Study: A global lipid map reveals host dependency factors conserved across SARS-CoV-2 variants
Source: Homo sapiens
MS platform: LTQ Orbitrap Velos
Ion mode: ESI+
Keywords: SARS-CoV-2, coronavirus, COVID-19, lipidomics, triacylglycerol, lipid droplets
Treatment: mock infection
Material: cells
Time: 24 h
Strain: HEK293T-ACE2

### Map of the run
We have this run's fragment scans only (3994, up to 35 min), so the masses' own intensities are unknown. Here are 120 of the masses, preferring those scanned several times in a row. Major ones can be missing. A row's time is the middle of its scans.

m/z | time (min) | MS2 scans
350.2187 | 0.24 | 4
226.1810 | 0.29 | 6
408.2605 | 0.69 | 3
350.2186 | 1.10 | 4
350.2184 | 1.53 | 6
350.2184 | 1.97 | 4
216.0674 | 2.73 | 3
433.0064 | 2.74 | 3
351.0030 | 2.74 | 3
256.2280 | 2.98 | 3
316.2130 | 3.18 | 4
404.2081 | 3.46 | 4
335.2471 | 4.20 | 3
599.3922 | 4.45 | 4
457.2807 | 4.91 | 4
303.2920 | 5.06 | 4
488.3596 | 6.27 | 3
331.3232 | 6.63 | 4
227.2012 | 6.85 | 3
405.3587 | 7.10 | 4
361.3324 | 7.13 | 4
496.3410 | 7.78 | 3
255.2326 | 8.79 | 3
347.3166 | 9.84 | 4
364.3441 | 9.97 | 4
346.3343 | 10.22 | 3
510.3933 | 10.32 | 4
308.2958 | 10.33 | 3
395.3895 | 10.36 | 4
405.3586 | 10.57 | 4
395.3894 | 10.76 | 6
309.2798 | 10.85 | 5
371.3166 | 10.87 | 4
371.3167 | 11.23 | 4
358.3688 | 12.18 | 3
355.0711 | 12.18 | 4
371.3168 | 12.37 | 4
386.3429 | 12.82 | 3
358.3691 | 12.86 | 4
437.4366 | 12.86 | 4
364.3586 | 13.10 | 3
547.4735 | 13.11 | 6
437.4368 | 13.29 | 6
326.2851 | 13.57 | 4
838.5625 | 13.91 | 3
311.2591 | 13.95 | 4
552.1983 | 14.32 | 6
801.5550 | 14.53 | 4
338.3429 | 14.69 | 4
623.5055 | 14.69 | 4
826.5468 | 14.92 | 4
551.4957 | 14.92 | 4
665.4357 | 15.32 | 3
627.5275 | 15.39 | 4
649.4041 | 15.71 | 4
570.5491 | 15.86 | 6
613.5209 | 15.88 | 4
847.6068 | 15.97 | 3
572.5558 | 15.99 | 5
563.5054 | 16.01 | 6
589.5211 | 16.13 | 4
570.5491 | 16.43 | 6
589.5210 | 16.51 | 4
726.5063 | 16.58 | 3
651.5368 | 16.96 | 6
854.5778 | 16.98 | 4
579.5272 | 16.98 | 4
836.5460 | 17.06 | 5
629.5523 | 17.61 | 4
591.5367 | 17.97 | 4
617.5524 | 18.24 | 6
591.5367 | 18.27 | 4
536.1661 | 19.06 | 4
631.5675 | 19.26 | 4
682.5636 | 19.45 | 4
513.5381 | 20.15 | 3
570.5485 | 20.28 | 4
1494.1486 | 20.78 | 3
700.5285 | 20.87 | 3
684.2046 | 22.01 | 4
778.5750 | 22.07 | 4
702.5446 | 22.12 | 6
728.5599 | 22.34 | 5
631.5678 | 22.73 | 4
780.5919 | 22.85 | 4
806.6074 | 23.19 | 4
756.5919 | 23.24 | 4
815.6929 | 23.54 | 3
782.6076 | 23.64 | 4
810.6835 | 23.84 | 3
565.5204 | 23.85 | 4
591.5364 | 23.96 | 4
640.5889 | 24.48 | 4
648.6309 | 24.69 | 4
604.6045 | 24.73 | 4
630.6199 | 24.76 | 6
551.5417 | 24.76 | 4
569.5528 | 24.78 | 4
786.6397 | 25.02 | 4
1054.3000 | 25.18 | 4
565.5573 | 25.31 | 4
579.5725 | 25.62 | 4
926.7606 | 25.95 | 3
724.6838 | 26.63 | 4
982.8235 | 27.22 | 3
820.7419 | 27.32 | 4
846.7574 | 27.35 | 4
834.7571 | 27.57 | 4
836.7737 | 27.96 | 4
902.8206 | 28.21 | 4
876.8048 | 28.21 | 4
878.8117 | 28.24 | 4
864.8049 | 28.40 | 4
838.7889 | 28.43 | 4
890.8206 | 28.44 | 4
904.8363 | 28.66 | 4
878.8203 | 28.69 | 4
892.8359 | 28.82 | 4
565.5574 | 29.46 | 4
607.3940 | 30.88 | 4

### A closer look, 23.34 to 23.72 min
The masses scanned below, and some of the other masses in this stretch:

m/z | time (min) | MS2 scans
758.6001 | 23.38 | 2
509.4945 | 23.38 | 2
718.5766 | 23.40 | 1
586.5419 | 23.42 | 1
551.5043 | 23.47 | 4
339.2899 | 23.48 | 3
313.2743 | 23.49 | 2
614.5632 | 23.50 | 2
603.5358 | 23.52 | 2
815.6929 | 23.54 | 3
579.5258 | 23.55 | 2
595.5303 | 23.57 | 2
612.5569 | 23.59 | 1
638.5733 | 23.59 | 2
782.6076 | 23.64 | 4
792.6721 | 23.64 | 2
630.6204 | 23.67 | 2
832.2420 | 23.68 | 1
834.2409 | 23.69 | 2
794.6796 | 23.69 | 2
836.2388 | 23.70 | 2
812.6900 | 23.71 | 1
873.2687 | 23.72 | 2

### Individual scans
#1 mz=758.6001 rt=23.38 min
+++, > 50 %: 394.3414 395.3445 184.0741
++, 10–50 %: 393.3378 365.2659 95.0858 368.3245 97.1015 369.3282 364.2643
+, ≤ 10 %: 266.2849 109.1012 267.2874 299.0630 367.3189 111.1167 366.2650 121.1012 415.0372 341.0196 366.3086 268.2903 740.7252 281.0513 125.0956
Small ions: 121.1012 C9H13+, 111.1167 C8H15+, 109.1012 C8H13+, 97.1015 C7H13+, 95.0858 C7H11+.

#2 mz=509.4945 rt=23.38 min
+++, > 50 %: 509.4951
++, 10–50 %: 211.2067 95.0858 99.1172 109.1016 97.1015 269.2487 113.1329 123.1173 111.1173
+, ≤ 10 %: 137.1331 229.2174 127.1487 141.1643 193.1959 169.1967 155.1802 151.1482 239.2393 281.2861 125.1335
Tentative composition C33H65O3+.
Peak formulas, by exact mass:
- 509.4951 = C33H65O3+ (precursor)
- 281.2861 = C19H37O+
- 269.2487 = C17H33O2+
- 229.2174 = C14H29O2+
- 211.2067 = C14H27O+
- 193.1959 = C14H25+
- 169.1967 = C12H25+
- 155.1802 = C11H23+
- 151.1482 = C11H19+
- 141.1643 = C10H21+
- 137.1331 = C10H17+
- 127.1487 = C9H19+
- 125.1335 = C9H17+
- 123.1173 = C9H15+
- 113.1329 = C8H17+
- 111.1173 = C8H15+
- 109.1016 = C8H13+
- 99.1172 = C7H15+
- 97.1015 = C7H13+
- 95.0858 = C7H11+

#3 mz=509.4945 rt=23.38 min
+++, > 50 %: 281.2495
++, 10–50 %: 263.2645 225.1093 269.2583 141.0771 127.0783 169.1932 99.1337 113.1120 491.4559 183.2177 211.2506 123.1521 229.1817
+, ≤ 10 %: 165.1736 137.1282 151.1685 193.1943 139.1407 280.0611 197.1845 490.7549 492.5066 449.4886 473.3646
Tentative composition C33H65O3+. Some main peaks are unassigned, so the spectrum may be mixed.

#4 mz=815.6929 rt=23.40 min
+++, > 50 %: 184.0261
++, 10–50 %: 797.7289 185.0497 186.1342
Likely the lipid SM 42:2;O2 (C47H93N2O6P, [M+H]+). The selected precursor is its M+2 isotope peak.

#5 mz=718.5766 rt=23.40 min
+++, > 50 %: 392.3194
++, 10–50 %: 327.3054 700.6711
Tentative composition C40H81NO7P+. Likely class: Glycerophospholipids.
Peak formulas, by exact mass:
- 392.3194 = C24H42NO3+
- 327.3054 = C24H39+

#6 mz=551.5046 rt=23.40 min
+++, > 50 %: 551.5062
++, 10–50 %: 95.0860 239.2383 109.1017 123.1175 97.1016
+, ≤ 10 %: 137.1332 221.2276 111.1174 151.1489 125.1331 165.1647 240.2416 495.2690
Composition C35H67O4+; not identified further.
Peak formulas, by exact mass:
- 551.5062 = C35H67O4+ (precursor)
- 239.2383 = C16H31O+
- 221.2276 = C16H29+
- 165.1647 = C12H21+
- 151.1489 = C11H19+
- 137.1332 = C10H17+
- 125.1331 = C9H17+
- 123.1175 = C9H15+
- 111.1174 = C8H15+
- 109.1017 = C8H13+
- 97.1016 = C7H13+
- 95.0860 = C7H11+

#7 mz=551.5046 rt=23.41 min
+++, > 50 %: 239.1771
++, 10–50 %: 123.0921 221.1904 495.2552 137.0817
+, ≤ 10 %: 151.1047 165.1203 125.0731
Tentative composition C35H67O4+. This scan alone may not settle the call.

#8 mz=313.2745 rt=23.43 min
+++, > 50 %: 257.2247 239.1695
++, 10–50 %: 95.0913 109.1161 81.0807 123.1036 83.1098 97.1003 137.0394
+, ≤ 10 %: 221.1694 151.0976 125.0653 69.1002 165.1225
Tentative composition C19H37O3+. This scan alone may not settle the call. Some main peaks are unassigned, so the spectrum may be mixed.

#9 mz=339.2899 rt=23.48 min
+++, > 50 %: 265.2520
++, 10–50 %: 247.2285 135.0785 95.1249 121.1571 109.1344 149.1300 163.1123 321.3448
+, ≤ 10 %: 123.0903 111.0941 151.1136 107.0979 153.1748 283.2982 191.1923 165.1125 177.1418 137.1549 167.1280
Tentative composition C21H39O3+. This scan alone may not settle the call.

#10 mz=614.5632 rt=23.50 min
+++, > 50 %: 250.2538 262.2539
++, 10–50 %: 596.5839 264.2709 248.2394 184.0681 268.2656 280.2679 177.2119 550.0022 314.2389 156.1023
Tentative composition C37H74NO5+. The selected precursor is its M+2 isotope peak.

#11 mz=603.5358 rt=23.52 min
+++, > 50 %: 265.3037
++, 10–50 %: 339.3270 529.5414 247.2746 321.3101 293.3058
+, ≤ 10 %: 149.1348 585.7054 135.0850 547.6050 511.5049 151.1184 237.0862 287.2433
Tentative composition C39H71O4+. Some main peaks are unassigned, so the spectrum may be mixed.

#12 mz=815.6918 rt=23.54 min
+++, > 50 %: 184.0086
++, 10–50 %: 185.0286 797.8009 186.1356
Tentative composition C47H94N2O6P+. The selected precursor is its M+2 isotope peak.

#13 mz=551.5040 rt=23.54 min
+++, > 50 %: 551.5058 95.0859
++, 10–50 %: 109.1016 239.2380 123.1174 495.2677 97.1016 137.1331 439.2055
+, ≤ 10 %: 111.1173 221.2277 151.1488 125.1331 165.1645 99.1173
Composition C35H67O4+; not identified further. Likely class: Glycerolipids.
Peak formulas, by exact mass:
- 551.5058 = C35H67O4+ (precursor)
- 239.2380 = C16H31O+
- 221.2277 = C16H29+
- 165.1645 = C12H21+
- 151.1488 = C11H19+
- 137.1331 = C10H17+
- 125.1331 = C9H17+
- 123.1174 = C9H15+
- 111.1173 = C8H15+
- 109.1016 = C8H13+
- 99.1173 = C7H15+
- 97.1016 = C7H13+
- 95.0859 = C7H11+

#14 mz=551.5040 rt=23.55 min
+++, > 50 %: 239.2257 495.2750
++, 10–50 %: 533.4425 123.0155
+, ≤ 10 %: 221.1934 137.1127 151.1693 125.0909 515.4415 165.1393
Composition C35H67O4+; not identified further. This scan alone may not settle the call. Some main peaks are unassigned, so the spectrum may be mixed.

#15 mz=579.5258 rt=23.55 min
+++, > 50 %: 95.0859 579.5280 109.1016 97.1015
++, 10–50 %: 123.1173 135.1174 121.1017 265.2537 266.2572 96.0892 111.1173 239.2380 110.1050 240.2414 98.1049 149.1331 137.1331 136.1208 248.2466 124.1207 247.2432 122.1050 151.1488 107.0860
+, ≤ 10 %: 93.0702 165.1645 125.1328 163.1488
Small ions: 165.1645 C12H21+, 163.1488 C12H19+, 151.1488 C11H19+, 149.1331 C11H17+, 137.1331 C10H17+, 135.1174 C10H15+, 125.1328 C9H17+, 123.1173 C9H15+, 121.1017 C9H13+, 111.1173 C8H15+, 109.1016 C8H13+, 107.0860 C8H11+, 97.1015 C7H13+, 95.0859 C7H11+, 93.0702 C7H9+.

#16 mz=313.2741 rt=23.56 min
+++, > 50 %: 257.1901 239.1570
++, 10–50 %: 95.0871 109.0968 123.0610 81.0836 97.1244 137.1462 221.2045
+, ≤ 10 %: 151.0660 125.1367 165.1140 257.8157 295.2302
Tentative composition C19H37O3+. This scan alone may not settle the call. Some main peaks are unassigned, so the spectrum may be mixed.

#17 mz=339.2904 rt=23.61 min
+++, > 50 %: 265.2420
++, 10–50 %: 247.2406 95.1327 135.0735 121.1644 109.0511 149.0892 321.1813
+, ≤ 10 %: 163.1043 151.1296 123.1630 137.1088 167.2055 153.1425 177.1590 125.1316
Composition C21H39O3+; not identified further. This scan alone may not settle the call. Some main peaks are unassigned, so the spectrum may be mixed.

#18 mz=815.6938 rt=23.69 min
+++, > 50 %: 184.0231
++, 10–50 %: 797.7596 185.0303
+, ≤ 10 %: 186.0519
Tentative composition C47H94N2O6P+. The selected precursor is its M+2 isotope peak.

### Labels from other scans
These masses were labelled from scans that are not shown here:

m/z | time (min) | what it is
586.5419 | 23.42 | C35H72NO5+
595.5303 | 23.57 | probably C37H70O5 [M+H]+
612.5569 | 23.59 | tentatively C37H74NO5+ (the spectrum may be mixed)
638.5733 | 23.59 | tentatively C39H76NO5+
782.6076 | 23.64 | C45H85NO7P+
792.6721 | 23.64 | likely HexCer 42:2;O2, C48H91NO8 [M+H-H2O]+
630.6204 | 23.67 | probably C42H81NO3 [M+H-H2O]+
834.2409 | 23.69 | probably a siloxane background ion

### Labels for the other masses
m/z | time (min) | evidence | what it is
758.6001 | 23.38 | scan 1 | unknown
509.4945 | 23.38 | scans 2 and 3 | tentatively C33H65O3+
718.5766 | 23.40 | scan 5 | tentatively C40H81NO7P+
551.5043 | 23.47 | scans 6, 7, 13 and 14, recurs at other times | C35H67O4+ (perhaps background, or a peak's tail)
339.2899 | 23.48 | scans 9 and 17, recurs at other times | tentatively C21H39O3+ (perhaps background, or a peak's tail)
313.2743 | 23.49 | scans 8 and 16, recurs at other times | tentatively C19H37O3+ (the spectrum may be mixed) (perhaps background, or a peak's tail)
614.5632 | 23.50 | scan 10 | perhaps an isotope peak of C37H74NO5+
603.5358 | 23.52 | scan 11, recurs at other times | tentatively C39H71O4+ (the spectrum may be mixed) (perhaps background, or a peak's tail)
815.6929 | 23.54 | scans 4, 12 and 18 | perhaps an isotope peak of C47H94N2O6P+
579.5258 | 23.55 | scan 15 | unknown
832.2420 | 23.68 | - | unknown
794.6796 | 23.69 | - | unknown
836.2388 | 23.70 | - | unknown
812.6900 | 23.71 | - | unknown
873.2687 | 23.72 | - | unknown